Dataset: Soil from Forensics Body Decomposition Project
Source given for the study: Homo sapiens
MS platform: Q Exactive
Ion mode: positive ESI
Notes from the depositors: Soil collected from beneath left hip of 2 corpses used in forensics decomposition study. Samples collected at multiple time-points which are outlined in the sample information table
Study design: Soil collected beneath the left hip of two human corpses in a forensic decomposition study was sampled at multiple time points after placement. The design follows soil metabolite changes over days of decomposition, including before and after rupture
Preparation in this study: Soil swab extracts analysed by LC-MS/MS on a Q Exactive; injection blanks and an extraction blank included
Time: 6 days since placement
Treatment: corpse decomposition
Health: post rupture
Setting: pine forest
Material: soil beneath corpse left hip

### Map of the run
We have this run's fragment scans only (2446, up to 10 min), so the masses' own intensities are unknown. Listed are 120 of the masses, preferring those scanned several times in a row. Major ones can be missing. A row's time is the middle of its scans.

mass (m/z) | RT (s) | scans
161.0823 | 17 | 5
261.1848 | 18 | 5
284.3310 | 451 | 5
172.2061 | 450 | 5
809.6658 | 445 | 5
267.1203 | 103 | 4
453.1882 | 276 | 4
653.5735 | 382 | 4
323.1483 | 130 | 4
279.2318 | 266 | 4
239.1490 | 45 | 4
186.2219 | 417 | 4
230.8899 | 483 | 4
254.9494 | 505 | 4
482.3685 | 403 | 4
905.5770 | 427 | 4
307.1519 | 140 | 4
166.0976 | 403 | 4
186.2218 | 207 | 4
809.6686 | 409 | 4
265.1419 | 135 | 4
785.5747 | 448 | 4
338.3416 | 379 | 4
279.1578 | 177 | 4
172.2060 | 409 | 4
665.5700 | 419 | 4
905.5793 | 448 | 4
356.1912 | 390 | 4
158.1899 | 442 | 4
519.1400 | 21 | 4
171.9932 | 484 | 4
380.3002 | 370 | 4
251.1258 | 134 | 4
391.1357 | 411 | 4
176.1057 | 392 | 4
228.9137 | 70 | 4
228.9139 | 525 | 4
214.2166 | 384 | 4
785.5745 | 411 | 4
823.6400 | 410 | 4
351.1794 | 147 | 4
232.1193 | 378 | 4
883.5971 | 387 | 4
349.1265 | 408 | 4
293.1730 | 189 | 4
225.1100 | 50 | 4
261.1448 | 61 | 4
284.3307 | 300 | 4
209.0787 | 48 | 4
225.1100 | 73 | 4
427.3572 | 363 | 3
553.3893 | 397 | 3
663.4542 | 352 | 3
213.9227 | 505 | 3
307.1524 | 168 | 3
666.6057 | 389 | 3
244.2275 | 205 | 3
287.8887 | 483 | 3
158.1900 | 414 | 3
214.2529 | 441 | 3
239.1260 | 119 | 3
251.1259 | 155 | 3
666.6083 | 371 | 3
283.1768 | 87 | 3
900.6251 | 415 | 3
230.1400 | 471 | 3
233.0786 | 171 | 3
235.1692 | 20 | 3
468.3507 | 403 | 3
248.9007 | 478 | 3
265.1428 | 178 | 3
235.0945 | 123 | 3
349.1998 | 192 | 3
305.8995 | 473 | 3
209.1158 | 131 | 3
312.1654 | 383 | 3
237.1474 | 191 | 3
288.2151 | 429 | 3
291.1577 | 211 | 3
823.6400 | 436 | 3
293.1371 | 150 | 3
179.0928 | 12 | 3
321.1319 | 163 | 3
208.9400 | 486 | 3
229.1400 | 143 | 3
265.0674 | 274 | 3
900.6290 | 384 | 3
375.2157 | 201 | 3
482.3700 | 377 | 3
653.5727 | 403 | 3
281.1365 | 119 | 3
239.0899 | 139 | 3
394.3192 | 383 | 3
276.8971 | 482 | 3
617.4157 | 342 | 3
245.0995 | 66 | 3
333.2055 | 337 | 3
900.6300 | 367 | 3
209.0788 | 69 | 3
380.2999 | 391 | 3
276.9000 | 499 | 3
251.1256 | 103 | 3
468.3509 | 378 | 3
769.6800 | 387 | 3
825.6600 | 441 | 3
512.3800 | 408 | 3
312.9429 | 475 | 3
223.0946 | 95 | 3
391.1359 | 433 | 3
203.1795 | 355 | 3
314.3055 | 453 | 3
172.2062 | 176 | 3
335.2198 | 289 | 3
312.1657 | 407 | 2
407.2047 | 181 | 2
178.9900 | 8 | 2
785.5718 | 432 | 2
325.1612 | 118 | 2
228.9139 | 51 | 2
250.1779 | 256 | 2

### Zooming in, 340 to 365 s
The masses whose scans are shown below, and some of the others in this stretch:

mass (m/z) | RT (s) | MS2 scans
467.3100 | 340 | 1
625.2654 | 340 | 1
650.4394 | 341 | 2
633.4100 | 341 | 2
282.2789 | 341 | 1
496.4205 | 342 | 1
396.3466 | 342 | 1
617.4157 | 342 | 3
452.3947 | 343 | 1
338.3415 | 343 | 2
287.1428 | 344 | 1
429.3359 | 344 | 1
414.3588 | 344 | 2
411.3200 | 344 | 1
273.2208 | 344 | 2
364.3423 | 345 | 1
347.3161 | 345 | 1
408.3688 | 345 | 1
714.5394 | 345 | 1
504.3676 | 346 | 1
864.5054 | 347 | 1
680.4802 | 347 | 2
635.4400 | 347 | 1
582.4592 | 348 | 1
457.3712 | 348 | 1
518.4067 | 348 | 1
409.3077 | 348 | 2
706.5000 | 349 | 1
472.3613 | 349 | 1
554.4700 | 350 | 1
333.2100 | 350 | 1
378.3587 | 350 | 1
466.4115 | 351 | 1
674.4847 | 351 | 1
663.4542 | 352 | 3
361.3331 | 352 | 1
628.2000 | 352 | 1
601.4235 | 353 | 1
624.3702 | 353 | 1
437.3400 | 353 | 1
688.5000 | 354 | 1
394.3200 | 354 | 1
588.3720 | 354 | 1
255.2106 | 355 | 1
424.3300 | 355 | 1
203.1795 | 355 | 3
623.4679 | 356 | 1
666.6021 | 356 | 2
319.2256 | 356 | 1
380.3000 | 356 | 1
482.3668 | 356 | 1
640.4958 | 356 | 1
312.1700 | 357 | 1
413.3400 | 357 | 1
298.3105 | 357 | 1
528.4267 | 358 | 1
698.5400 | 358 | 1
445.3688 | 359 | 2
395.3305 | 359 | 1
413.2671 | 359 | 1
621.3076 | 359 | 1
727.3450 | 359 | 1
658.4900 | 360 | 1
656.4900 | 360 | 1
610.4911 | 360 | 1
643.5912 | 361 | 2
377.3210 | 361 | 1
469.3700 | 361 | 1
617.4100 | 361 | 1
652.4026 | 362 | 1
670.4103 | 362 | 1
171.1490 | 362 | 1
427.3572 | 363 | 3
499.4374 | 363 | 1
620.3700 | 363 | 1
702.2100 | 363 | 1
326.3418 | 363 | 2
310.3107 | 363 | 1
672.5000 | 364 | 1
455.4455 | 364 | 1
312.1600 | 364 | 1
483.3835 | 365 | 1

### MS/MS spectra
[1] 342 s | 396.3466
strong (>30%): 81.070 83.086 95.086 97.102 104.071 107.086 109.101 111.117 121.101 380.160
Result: Composition C24H46NO3+; not identified further. Confidence 1.00.
Annotated peaks:
  121.101: C9H13+
  111.117: C8H15+
  109.101: C8H13+
  107.086: C8H11+
  97.102: C7H13+
  95.086: C7H11+
  83.086: C6H11+
  81.070: C6H9+

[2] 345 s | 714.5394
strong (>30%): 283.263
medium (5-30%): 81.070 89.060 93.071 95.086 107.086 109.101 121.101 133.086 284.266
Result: By mass alone: 121.101 C9H13+, 109.101 C8H13+, 107.086 C8H11+, 95.086 C7H11+, 89.060 C4H9O2+, 81.070 C6H9+. No formula scored well. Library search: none.

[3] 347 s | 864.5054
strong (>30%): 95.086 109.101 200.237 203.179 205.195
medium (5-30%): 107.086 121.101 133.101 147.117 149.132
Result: By mass alone: 149.132 C11H17+, 147.117 C11H15+, 133.101 C10H13+, 121.101 C9H13+, 109.101 C8H13+, 107.086 C8H11+, 95.086 C7H11+. No formula scored well. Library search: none.

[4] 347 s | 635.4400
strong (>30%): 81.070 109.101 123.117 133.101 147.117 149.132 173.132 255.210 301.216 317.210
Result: By mass alone: 173.132 C13H17+, 149.132 C11H17+, 147.117 C11H15+, 133.101 C10H13+, 123.117 C9H15+, 109.101 C8H13+, 81.070 C6H9+. No formula scored well. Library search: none.

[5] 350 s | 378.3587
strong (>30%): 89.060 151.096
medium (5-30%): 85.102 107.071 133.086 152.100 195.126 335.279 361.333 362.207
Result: [M+NH4]+ of C21H44O4; a weak lead is 2-[2-(2-pentadecoxyethoxy)ethoxy]ethanol, CCCCCCCCCCCCCCCOCCOCCOCCO or something close to it. Confidence 0.64. Likely class: Organooxygen compounds.
Annotated peaks:
  361.333: C21H45O4+
  151.096: C6H15O4+
  107.071: C4H11O3+
  85.102: C6H13+

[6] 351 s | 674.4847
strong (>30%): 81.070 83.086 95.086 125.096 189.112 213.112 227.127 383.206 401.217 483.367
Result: Composition C36H68NO10+; not identified further. Confidence 0.93. Likely class: Glycerolipids. A better scan would help confirm this.
Annotated peaks:
  483.367: C28H51O6+
  401.217: C20H33O8+
  227.127: C12H19O4+
  213.112: C11H17O4+
  189.112: C9H17O4+
  125.096: C8H13O+
  95.086: C7H11+
  83.086: C6H11+
  81.070: C6H9+

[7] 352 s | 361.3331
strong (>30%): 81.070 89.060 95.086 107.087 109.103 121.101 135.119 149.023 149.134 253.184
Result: Elutes with scan 5, and the two masses fit one molecule, C21H44O4, as [M+NH4]+ there and [M+H]+ here. Without that clue: By mass alone: 121.101 C9H13+, 95.086 C7H11+, 89.060 C4H9O2+, 81.070 C6H9+. Often a marker: 89.060 (polyethylene glycol unit); isomers are possible. No formula scored well. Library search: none.

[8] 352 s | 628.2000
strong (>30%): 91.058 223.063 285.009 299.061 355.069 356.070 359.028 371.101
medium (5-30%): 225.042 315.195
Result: Likely siloxane background ion. Confidence 0.95.

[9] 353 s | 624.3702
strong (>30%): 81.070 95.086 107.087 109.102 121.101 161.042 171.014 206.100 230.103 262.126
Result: By mass alone: 121.101 C9H13+, 109.102 C8H13+, 95.086 C7H11+, 81.070 C6H9+. No formula scored well. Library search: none.

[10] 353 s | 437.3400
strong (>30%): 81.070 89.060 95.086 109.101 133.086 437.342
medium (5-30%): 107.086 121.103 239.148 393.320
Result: Composition C30H45O2+; not identified further. A better scan would help confirm this. Confidence 0.98.
Annotated peaks:
  437.342: C30H45O2+ (precursor)
  109.101: C8H13+
  107.086: C8H11+
  95.086: C7H11+
  81.070: C6H9+

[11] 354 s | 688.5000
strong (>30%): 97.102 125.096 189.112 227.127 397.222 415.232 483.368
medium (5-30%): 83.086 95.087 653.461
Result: Tentative composition C37H70NO10+.
Annotated peaks:
  653.461: C37H65O9+
  483.368: C28H51O6+
  415.232: C21H35O8+
  227.127: C12H19O4+
  189.112: C9H17O4+
  125.096: C8H13O+
  97.102: C7H13+
  83.086: C6H11+

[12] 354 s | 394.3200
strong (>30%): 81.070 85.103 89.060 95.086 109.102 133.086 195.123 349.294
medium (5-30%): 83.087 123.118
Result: By mass alone: 109.102 C8H13+, 95.086 C7H11+, 89.060 C4H9O2+, 81.070 C6H9+. Often a marker: 89.060 (polyethylene glycol unit); isomers are possible. No formula scored well. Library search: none.

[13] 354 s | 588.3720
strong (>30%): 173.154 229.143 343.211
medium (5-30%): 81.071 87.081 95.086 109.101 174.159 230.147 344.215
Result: By mass alone: 109.101 C8H13+, 95.086 C7H11+, 87.081 C5H11O+. No formula scored well. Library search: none.

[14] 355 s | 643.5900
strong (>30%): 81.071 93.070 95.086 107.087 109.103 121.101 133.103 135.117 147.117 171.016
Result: By mass alone: 147.117 C11H15+, 135.117 C10H15+, 121.101 C9H13+, 95.086 C7H11+, 93.070 C7H9+. No formula scored well. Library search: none.

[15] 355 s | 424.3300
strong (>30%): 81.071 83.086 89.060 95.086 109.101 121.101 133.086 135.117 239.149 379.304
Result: By mass alone: 135.117 C10H15+, 121.101 C9H13+, 109.101 C8H13+, 95.086 C7H11+, 89.060 C4H9O2+, 83.086 C6H11+, 81.071 C6H9+. Often a marker: 89.060 (polyethylene glycol unit); isomers are possible. No formula scored well. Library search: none.

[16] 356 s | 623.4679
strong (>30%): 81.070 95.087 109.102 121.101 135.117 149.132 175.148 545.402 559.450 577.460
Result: Losses from the precursor: CH2O2 + H2O to 559.450. By mass alone: 149.132 C11H17+, 135.117 C10H15+, 121.101 C9H13+, 109.102 C8H13+, 81.070 C6H9+. No formula scored well. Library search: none.

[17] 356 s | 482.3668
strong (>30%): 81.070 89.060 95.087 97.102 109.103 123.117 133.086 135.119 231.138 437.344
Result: Losses from the precursor: CH3NO to 437.344. By mass alone: 123.117 C9H15+, 97.102 C7H13+, 89.060 C4H9O2+, 81.070 C6H9+. Often a marker: 89.060 (polyethylene glycol unit); isomers are possible. No formula scored well. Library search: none.

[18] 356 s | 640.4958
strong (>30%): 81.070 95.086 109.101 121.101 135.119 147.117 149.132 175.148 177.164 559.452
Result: Tentative composition C40H66NO5+. Confidence 0.53.
Annotated peaks:
  559.452: C39H59O2+
  177.164: C13H21+
  175.148: C13H19+
  149.132: C11H17+
  147.117: C11H15+
  121.101: C9H13+
  109.101: C8H13+
  95.086: C7H11+
  81.070: C6H9+

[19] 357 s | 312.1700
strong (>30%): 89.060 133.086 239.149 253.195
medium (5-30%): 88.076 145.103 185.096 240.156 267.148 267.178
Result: Losses from the precursor: CH3NO to 267.148. By mass alone: 89.060 C4H9O2+, 88.076 C4H10NO+. Often a marker: 89.060 (polyethylene glycol unit); isomers are possible. No formula scored well. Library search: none.

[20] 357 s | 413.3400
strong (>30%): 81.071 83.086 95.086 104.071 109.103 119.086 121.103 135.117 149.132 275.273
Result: By mass alone: 149.132 C11H17+, 135.117 C10H15+, 119.086 C9H11+, 104.071 C4H10NO2+, 95.086 C7H11+, 83.086 C6H11+, 81.071 C6H9+. No formula scored well. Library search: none.

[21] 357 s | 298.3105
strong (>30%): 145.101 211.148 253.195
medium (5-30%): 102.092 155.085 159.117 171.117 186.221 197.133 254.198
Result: No formula scored well. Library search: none.

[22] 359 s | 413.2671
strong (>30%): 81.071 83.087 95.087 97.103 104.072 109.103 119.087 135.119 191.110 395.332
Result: Tentative composition C24H38NaO4+. A better scan would help confirm this. Some main peaks are unassigned, so the spectrum may be mixed.

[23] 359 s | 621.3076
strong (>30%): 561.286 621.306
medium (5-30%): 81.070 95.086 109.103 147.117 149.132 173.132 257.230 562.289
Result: C37H41N4O5+; most likely C37H40N4O5 as [M+H]+. No structure assigned. A better scan would help confirm this. Confidence 0.72.
Annotated peaks:
  621.306: C37H41N4O5+ (precursor)
  561.286: C35H37N4O3+
  173.132: C13H17+
  149.132: C11H17+
  147.117: C11H15+
  95.086: C7H11+
  81.070: C6H9+

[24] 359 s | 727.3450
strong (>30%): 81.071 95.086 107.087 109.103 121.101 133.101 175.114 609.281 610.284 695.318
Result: Losses from the precursor: CH4O to 695.318. By mass alone: 133.101 C10H13+, 121.101 C9H13+, 95.086 C7H11+, 81.071 C6H9+. No formula scored well. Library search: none.

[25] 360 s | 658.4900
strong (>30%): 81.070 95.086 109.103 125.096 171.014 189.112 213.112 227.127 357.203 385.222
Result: Tentative composition C36H68NO9+. Confidence 0.81.
Annotated peaks:
  385.222: C20H33O7+
  227.127: C12H19O4+
  213.112: C11H17O4+
  189.112: C9H17O4+
  125.096: C8H13O+
  95.086: C7H11+
  81.070: C6H9+

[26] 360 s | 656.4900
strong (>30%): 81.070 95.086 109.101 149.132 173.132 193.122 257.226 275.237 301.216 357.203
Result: By mass alone: 173.132 C13H17+, 149.132 C11H17+, 109.101 C8H13+, 95.086 C7H11+, 81.070 C6H9+. No formula scored well. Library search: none.

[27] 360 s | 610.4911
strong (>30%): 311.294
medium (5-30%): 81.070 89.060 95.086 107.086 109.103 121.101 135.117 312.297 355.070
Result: By mass alone: 135.117 C10H15+, 121.101 C9H13+, 107.086 C8H11+, 95.086 C7H11+, 89.060 C4H9O2+, 81.070 C6H9+. No formula scored well. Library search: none.

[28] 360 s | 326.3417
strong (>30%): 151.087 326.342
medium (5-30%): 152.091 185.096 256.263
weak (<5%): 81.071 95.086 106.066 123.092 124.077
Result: Composition C21H44NO+; not identified further. A better scan would help confirm this.

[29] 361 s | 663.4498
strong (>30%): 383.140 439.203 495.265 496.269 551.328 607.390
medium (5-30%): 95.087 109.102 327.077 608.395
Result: Losses from the precursor: C4H8 to 607.390. By mass alone: 109.102 C8H13+. No formula scored well. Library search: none.

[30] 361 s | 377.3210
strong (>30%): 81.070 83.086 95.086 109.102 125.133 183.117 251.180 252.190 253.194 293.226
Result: Candidate ion formulas, none certain: C28H41+ 0.61. Assuming C28H41+: fragments: 293.226 C22H29+, 253.194 C19H25+, 251.180 C19H23+, 183.117 C14H15+, 125.133 C9H17+, 109.102 C8H13+, 95.086 C7H11+, 83.086 C6H11+, 81.070 C6H9+. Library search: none.

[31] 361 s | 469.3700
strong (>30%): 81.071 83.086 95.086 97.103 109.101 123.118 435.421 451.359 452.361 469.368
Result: Losses from the precursor: H2O to 451.359. By mass alone: 109.101 C8H13+, 95.086 C7H11+, 83.086 C6H11+, 81.071 C6H9+. No formula scored well. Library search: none.

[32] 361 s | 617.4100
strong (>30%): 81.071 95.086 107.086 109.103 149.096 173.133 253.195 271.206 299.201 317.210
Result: By mass alone: 173.133 C13H17+, 107.086 C8H11+, 95.086 C7H11+. No formula scored well. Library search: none.

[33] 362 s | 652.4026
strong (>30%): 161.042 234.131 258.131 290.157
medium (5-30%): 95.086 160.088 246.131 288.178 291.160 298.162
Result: By mass alone: 95.086 C7H11+. No formula scored well. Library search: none.

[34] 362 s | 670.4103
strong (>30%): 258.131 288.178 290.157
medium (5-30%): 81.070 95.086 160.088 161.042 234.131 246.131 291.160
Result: By mass alone: 95.086 C7H11+, 81.070 C6H9+. No formula scored well. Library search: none.

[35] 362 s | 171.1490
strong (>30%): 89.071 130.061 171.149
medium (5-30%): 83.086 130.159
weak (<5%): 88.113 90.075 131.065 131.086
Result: C9H19N2O+; most likely C9H18N2O as [M+H]+. No structure assigned.

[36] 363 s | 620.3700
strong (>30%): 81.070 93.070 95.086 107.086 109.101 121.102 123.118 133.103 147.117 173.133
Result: By mass alone: 173.133 C13H17+, 147.117 C11H15+, 121.102 C9H13+, 109.101 C8H13+, 107.086 C8H11+, 95.086 C7H11+, 93.070 C7H9+, 81.070 C6H9+. No formula scored well. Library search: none.

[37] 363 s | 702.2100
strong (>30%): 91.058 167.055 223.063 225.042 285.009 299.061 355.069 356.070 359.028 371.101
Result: Likely siloxane background ion. Confidence 0.95.

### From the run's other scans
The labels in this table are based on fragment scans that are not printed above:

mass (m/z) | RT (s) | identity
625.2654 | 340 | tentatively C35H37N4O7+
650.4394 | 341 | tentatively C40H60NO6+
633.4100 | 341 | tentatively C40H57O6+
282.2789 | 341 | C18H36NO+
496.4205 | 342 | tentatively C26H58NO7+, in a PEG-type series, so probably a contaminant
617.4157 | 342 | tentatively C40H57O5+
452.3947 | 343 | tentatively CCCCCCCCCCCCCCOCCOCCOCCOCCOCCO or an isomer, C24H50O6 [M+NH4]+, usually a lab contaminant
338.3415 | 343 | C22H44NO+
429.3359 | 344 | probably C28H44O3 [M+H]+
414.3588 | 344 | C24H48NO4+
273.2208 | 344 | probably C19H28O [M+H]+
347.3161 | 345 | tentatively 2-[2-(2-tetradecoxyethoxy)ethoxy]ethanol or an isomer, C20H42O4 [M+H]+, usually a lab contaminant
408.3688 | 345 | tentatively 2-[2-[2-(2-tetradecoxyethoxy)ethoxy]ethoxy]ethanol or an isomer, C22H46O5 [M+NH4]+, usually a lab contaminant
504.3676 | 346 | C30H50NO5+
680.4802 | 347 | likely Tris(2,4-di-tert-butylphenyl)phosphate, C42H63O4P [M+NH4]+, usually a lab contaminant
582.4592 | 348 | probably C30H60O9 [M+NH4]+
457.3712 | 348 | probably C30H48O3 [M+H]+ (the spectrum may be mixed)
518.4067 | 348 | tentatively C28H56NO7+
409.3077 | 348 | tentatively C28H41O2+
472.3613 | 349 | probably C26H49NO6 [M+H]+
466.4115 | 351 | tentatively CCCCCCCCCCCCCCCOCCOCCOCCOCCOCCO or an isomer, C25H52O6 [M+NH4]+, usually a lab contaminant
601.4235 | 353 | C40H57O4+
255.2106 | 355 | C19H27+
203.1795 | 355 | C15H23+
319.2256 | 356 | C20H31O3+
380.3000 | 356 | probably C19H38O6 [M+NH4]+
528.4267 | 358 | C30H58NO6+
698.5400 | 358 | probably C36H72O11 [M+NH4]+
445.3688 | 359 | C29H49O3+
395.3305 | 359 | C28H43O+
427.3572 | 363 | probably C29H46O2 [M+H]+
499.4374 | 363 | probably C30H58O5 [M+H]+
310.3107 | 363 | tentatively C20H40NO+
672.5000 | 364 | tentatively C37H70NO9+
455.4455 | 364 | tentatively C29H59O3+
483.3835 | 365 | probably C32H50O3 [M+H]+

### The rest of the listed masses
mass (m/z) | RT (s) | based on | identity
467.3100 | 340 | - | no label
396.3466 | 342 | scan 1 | C24H46NO3+
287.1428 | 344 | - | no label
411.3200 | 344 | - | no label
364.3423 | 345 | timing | probably [M+NH4]+ of the molecule that gives 347.3161 (tentatively 2-[2-(2-tetradecoxyethoxy)ethoxy]ethanol or an isomer), usually a lab contaminant
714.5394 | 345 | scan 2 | no label
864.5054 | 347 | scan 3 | no label
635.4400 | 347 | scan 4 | no label
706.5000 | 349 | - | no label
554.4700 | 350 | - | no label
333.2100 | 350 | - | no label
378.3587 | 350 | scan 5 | tentatively 2-[2-(2-pentadecoxyethoxy)ethoxy]ethanol or an isomer, C21H44O4 [M+NH4]+, usually a lab contaminant
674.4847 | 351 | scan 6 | probably C36H68NO10+
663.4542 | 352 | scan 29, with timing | probably [M+H]+ of the molecule that gives 680.4802 (likely Tris(2,4-di-tert-butylphenyl)phosphate), usually a lab contaminant
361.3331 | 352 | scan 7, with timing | probably [M+H]+ of the molecule that gives 378.3587 (tentatively 2-[2-(2-pentadecoxyethoxy)ethoxy]ethanol or an isomer), usually a lab contaminant
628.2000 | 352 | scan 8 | probably a siloxane background ion
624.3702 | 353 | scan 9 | no label
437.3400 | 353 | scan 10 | probably C30H45O2+
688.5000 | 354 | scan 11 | tentatively C37H70NO10+
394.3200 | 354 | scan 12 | no label
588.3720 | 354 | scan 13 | no label
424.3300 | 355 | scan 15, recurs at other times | no label (perhaps background, or a peak's tail)
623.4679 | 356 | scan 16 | no label
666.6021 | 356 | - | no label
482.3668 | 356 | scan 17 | no label
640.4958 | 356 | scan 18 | tentatively C40H66NO5+
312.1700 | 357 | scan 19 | no label
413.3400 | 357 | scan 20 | no label
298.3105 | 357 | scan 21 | no label
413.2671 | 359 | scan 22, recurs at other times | tentatively C24H38NaO4+ (the spectrum may be mixed) (perhaps background, or a peak's tail)
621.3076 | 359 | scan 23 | probably C37H40N4O5 [M+H]+
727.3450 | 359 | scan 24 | no label
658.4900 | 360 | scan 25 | tentatively C36H68NO9+
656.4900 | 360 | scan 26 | no label
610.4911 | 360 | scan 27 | no label
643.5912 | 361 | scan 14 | no label
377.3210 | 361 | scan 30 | no label
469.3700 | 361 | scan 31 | no label
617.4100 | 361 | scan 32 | no label
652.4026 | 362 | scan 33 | no label
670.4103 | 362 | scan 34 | no label
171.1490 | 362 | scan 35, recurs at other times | probably C9H18N2O [M+H]+ (perhaps background, or a peak's tail)
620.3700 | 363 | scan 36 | no label
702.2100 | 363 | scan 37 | probably a siloxane background ion
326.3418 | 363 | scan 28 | probably C21H44NO+
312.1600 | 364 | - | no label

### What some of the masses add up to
- At 345 s, 2 masses probably come from one molecule, tentatively 2-[2-(2-tetradecoxyethoxy)ethoxy]ethanol or an isomer (C20H42O4), usually a lab contaminant: 347.3161 [M+H]+ and 364.3423 [M+NH4]+.
- At 347 s, 2 masses probably come from one molecule, likely Tris(2,4-di-tert-butylphenyl)phosphate (C42H63O4P), usually a lab contaminant: 680.4802 [M+NH4]+ and 663.4542 [M+H]+.
- At 350 s, 2 masses probably come from one molecule, tentatively 2-[2-(2-pentadecoxyethoxy)ethoxy]ethanol or an isomer (C21H44O4), usually a lab contaminant: 378.3587 [M+NH4]+ and 361.3331 [M+H]+.